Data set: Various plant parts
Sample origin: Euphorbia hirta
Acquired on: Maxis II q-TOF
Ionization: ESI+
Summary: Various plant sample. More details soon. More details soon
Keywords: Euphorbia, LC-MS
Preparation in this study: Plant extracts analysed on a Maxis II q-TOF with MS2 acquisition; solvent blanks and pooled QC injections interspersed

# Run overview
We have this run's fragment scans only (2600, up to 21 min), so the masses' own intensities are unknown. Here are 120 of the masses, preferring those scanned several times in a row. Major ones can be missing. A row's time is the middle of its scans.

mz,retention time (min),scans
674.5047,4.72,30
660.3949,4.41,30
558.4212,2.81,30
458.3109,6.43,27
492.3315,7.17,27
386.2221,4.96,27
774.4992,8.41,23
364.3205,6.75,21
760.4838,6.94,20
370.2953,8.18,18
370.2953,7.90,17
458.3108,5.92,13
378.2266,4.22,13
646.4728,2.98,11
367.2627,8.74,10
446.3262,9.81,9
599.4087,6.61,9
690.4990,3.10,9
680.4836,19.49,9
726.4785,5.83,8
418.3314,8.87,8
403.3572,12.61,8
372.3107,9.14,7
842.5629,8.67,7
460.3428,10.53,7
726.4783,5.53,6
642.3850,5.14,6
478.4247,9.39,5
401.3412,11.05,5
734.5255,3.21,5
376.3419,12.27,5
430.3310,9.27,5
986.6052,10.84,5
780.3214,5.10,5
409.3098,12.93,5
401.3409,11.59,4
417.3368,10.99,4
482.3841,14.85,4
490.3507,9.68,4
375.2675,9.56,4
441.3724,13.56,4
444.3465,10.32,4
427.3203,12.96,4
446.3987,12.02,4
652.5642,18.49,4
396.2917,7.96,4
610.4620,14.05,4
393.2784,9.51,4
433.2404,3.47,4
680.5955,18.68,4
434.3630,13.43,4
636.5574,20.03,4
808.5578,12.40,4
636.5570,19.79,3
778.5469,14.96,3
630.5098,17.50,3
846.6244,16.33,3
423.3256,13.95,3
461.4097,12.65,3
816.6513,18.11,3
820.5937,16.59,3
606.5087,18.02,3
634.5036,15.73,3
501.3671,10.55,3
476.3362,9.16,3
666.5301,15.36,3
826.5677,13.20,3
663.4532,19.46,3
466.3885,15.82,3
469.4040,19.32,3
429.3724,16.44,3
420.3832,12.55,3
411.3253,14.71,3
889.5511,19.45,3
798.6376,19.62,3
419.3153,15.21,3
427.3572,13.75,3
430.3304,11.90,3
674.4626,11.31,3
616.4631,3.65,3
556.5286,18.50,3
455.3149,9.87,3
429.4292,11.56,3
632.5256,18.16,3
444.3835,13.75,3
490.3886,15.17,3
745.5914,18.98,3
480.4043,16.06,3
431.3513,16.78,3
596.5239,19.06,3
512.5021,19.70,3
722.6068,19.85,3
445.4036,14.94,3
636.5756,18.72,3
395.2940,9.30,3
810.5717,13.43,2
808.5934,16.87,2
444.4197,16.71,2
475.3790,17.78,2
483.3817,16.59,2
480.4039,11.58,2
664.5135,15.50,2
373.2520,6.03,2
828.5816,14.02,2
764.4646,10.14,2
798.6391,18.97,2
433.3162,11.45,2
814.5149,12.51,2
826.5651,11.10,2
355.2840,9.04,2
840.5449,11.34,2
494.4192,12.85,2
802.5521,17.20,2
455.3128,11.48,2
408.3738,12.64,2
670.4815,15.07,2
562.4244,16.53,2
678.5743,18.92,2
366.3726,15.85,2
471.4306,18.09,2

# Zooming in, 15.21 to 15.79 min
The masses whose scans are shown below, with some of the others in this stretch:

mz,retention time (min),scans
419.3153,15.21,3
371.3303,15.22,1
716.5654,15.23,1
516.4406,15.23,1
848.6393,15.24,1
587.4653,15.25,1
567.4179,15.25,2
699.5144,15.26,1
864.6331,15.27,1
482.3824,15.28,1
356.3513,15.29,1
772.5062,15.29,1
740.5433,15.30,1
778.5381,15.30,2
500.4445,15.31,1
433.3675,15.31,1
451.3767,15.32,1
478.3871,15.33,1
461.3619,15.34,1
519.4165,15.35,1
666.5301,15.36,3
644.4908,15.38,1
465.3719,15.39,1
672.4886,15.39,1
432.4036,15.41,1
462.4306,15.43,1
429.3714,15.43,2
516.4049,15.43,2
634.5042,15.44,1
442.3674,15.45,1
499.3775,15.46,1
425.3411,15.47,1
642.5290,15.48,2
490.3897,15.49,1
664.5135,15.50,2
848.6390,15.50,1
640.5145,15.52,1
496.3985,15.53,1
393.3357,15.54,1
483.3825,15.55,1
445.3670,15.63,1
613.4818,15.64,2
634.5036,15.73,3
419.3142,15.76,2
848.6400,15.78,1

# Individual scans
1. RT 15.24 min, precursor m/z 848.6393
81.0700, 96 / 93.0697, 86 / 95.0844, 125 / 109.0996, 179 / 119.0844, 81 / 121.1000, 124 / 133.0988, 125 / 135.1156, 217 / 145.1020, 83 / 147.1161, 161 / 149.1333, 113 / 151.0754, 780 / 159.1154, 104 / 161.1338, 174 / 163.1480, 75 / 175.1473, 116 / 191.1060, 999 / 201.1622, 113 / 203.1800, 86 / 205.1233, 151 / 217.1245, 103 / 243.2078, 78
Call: By mass alone: 163.1480 C12H19+, 151.0754 C9H11O2+, 147.1161 C11H15+, 93.0697 C7H9+, 81.0700 C6H9+. No confident formula. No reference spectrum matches.

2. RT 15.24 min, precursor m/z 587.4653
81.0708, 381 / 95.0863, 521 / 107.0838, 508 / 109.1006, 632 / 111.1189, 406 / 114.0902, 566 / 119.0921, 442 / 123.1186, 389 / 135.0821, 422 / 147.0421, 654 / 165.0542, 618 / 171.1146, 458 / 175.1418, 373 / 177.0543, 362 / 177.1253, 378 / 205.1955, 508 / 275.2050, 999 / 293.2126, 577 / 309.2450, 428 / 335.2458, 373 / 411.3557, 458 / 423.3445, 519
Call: By mass alone: 109.1006 C8H13+. No confident formula. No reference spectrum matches.

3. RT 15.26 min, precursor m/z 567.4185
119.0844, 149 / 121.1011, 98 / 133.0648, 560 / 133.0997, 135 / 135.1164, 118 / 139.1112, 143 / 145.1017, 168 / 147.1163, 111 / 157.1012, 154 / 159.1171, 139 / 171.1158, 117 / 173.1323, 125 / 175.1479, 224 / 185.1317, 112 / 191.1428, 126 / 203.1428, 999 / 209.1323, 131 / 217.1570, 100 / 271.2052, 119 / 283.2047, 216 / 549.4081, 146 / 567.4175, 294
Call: C40H55O2+; most likely C40H54O2 as [M+H]+. No structure assigned. (p = 0.89).
Ranked candidates for C40H54O2 [M+H]+:
3'-Hydroxyechinenone, CC(C=CC=C(C)C=CC1=C(C)CC(O)CC1(C)C)=CC=CC=C(C)C=CC=C(C)C=CC1=C(C)C(=O)CCC1(C)C (0.17)
4'-hydroxyechinenone, CC(C=CC=C(C)C=CC1=C(C)C(=O)CCC1(C)C)=CC=CC=C(C)C=CC=C(C)C=CC1=C(C)C(O)CCC1(C)C (0.10)
CC(C=CC=C(C)C=CC1=C(C)C(=O)CCC1(C)C)=CC=CC=C(C)C=CC=C(C)C=CC1=C(C)CCC(O)C1(C)C (0.04)
none of these (0.69)

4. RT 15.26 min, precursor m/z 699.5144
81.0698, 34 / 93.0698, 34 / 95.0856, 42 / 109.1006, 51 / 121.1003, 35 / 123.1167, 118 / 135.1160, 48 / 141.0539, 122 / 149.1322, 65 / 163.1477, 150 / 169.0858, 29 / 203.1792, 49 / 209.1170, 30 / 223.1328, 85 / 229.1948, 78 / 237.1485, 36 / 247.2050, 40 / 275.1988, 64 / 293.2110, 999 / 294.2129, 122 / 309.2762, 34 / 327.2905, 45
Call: By mass alone: 163.1477 C12H19+, 109.1006 C8H13+. Formula candidates: C38H71N2O9+, score 0.41. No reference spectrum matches.

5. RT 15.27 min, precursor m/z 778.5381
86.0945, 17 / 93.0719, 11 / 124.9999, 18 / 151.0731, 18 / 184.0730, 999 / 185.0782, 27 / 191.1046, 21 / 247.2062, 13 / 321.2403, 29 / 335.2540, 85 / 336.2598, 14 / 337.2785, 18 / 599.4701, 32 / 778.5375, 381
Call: Fragments are those of a phosphatidylcholine. Mass fits PC 36:6, C44H76NO8P, as [M+H]+.

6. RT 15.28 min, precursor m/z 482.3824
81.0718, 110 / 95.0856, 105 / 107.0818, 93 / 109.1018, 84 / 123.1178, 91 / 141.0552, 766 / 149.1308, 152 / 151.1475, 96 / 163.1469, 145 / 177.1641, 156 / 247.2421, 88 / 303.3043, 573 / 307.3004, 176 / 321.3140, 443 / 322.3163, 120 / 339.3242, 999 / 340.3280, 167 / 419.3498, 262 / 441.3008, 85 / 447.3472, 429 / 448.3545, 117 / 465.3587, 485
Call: By mass alone: 151.1475 C11H19+, 107.0818 C3H11N2O2+, 95.0856 C7H11+. No confident formula. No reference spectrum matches.

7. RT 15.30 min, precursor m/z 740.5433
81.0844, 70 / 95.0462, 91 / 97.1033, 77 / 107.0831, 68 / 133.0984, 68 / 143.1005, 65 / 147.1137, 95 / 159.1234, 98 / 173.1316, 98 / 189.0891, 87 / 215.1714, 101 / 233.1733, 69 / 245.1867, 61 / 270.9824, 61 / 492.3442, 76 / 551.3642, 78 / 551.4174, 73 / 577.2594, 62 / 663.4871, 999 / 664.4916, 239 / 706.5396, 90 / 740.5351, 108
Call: Best ion formula, uncertain: C44H71N5NaO3+. (p = 0.58)

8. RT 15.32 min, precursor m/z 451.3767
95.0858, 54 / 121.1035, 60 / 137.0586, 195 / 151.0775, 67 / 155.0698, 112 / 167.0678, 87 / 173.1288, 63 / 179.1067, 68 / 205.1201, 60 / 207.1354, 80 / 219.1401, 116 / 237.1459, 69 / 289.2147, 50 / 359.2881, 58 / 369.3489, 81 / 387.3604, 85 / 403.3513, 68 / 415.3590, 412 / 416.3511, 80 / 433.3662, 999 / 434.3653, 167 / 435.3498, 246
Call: Precursor loses H2O to 433.3662. Best ion formula, uncertain: C28H51O4+. (p = 0.58)

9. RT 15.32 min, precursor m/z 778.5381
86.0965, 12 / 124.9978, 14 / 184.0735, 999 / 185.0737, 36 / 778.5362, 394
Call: C44H77NO8P+; most likely C44H76NO8P as [M+H]+. No structure assigned. (p = 0.96) Class: Glycerophospholipids.

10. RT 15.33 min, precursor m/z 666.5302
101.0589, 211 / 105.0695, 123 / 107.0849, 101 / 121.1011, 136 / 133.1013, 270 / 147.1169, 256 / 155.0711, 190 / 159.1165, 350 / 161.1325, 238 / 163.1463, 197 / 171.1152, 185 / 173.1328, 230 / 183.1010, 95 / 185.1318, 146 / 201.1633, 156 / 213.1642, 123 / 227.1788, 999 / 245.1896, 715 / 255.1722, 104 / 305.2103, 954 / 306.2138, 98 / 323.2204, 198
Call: C39H72NO7+; most likely C39H68O7 as [M+NH4]+. No structure assigned. (p = 0.78)

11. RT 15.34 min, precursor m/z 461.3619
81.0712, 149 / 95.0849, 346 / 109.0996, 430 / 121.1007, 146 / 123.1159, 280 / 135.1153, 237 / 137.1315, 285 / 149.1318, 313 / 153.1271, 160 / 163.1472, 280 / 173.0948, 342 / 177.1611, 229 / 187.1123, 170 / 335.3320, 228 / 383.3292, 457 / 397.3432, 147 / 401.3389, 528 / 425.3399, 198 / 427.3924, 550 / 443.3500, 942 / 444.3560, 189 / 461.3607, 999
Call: Ion formula C29H49O4+; adduct and structure open. (p = 0.97)

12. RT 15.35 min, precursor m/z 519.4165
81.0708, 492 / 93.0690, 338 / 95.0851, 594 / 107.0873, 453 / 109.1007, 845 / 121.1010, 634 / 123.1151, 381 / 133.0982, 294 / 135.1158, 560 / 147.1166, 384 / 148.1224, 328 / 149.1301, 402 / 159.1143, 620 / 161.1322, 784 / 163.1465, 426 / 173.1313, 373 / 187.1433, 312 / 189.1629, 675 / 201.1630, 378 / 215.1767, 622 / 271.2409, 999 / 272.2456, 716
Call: Ion formula C31H55N2O4+; adduct and structure open. This ion alone may not settle the call. (p = 0.91)

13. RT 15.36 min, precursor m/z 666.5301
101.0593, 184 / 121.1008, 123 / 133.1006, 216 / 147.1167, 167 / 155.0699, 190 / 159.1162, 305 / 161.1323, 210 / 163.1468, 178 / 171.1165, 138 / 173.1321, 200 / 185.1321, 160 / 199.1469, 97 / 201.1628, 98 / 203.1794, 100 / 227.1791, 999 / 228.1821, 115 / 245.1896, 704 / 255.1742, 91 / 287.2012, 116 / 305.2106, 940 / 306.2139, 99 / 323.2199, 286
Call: C39H72NO7+; most likely C39H68O7 as [M+NH4]+. No structure assigned. (p = 0.78)

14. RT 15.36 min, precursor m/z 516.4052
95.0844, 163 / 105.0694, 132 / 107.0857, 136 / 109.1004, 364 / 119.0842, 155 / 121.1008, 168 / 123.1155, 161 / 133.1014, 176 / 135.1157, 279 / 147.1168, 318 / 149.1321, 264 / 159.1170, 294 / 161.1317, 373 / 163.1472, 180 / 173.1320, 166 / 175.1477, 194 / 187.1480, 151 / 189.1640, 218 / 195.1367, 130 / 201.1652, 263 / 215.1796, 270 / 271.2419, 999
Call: C32H54NO4+; most likely C32H50O4 as [M+NH4]+. No structure assigned. (p = 0.95)

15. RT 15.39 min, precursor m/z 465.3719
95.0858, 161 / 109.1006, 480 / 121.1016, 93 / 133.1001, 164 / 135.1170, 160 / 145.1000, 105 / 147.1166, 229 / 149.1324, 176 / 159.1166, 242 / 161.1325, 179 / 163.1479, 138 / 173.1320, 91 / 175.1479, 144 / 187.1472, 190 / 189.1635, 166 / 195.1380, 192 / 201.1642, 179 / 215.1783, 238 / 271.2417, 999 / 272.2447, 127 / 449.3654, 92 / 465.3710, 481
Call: Best ion formula, uncertain: C32H49O2+. (p = 0.62)

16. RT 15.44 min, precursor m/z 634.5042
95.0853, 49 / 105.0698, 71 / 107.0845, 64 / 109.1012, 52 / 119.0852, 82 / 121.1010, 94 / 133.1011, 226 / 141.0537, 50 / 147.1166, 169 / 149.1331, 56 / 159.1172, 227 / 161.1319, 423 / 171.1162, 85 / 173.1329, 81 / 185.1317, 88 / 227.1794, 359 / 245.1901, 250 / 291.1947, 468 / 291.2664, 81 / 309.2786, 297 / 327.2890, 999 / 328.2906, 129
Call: C38H68NO6+; most likely C38H64O6 as [M+NH4]+. No structure assigned. (p = 0.85)

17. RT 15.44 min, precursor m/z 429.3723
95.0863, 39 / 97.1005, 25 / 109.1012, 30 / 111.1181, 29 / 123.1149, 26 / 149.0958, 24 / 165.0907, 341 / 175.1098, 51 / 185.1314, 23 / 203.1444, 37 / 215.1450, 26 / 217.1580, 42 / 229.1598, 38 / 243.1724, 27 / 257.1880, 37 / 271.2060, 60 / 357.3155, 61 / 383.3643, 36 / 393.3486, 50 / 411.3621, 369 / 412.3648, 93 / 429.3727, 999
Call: Ion formula C29H49O2+; adduct and structure open. (p = 0.99)

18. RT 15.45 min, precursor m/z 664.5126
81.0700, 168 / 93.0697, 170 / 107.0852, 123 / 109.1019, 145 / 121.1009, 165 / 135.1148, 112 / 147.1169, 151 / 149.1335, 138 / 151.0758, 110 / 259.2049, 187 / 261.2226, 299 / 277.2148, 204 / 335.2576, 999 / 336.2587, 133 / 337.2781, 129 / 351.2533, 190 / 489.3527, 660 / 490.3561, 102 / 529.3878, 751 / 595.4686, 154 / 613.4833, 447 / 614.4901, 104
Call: Ion formula C37H71NNaO7+; adduct and structure open. This ion alone may not settle the call. (p = 0.95)

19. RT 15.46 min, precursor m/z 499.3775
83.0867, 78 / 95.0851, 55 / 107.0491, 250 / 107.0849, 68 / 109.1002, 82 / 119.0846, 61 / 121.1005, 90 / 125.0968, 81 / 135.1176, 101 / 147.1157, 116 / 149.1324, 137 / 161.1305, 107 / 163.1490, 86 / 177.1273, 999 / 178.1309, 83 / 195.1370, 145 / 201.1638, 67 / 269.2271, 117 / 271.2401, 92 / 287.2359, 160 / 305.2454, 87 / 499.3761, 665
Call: Appears at about the same time as scan 14, and the two masses fit one molecule, C32H50O4, as [M+NH4]+ there and [M+H]+ here. That would make the ion C32H51O4+.

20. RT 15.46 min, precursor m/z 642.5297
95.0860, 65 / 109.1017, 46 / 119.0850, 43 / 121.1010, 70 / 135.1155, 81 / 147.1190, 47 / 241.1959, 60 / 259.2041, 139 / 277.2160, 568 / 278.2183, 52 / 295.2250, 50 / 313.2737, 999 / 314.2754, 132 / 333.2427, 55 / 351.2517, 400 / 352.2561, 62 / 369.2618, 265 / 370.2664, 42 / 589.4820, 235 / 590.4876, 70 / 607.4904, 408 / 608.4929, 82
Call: Precursor loses H2O + NH3 to 607.4904. Best ion formula, uncertain: C37H72NO7+.

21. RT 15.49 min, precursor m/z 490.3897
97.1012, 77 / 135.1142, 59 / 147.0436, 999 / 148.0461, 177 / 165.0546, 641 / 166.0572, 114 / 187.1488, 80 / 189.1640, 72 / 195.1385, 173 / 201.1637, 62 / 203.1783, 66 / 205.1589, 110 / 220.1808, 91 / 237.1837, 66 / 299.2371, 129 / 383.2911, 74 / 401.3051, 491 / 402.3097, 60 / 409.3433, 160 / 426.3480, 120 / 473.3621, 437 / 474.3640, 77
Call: Precursor loses NH3 to 473.3621. Best ion formula, uncertain: C30H52NO4+. (p = 0.87)

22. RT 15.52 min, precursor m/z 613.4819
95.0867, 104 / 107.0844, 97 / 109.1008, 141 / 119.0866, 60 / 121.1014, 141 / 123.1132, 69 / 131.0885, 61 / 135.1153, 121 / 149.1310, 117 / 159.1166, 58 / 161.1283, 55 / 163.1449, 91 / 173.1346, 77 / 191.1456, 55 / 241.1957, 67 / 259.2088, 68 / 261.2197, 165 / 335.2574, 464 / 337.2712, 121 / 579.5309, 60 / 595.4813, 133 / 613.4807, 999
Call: C39H65O5+; most likely C39H64O5 as [M+H]+. No structure assigned.

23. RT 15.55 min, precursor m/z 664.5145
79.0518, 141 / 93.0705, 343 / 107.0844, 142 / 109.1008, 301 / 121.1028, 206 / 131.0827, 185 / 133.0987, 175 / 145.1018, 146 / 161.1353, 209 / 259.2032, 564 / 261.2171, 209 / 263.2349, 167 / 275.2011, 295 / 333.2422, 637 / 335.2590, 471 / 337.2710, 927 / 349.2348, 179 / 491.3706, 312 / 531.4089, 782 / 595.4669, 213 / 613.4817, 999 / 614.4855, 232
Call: By mass alone: 109.1008 C8H13+. No confident formula. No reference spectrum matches.

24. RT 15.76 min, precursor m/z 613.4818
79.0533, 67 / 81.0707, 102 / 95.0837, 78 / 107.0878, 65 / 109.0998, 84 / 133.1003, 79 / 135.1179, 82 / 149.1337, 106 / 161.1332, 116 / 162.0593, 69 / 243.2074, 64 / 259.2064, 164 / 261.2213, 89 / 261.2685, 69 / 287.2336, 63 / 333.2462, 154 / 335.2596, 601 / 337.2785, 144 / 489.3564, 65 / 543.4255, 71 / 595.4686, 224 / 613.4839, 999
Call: Ion formula C39H65O5+; adduct and structure open. A better scan would help confirm this.

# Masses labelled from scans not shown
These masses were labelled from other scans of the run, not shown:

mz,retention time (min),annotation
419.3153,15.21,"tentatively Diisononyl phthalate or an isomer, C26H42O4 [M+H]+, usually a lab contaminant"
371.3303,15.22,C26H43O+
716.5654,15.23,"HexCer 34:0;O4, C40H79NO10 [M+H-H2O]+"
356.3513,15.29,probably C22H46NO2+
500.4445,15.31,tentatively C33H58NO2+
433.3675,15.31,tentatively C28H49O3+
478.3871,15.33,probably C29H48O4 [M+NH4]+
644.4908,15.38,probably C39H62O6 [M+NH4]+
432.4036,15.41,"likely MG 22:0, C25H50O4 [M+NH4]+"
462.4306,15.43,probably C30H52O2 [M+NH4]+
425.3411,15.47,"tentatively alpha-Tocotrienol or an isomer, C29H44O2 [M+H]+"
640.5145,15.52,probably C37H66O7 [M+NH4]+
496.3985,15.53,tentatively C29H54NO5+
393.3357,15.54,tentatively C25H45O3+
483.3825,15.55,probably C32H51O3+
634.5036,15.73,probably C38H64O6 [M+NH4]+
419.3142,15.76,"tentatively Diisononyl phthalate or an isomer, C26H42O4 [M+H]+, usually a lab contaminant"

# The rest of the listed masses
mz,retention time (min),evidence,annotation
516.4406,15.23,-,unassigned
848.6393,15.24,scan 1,unassigned
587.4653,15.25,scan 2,unassigned
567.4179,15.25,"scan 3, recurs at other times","probably C40H54O2 [M+H]+ (perhaps background, or a peak's tail)"
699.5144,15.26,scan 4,unassigned
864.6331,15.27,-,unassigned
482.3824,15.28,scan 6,unassigned
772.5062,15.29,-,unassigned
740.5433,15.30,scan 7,tentatively C44H71N5NaO3+
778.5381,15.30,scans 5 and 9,"PC 36:6, C44H76NO8P [M+H]+"
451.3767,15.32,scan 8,tentatively C28H51O4+
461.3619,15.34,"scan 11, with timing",probably [M+H]+ of the molecule that gives 478.3871 (C29H48O4)
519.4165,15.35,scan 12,probably C31H55N2O4+
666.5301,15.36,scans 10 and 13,probably C39H68O7 [M+NH4]+
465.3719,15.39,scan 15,tentatively C32H49O2+
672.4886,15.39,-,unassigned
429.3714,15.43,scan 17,C29H49O2+
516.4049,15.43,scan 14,probably C32H50O4 [M+NH4]+
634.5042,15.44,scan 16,probably C38H64O6 [M+NH4]+
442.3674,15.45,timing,probably [M+NH4]+ of the molecule that gives 425.3411 (tentatively alpha-Tocotrienol or an isomer)
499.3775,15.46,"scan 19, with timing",probably [M+H]+ of the molecule that gives 516.4049 (C32H50O4)
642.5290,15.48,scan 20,tentatively C37H72NO7+
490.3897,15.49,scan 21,tentatively C30H52NO4+
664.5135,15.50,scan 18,probably C37H71NNaO7+
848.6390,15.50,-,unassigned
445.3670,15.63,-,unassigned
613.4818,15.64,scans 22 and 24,probably C39H64O5 [M+H]+
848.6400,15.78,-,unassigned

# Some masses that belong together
- At 15.33 min, 2 masses probably come from one molecule, C29H48O4: 478.3871 [M+NH4]+ and 461.3619 [M+H]+.
- At 15.43 min, 2 masses probably come from one molecule, C32H50O4: 516.4049 [M+NH4]+ and 499.3775 [M+H]+.
- At 15.47 min, 2 masses probably come from one molecule, tentatively alpha-Tocotrienol or an isomer (C29H44O2): 425.3411 [M+H]+ and 442.3674 [M+NH4]+.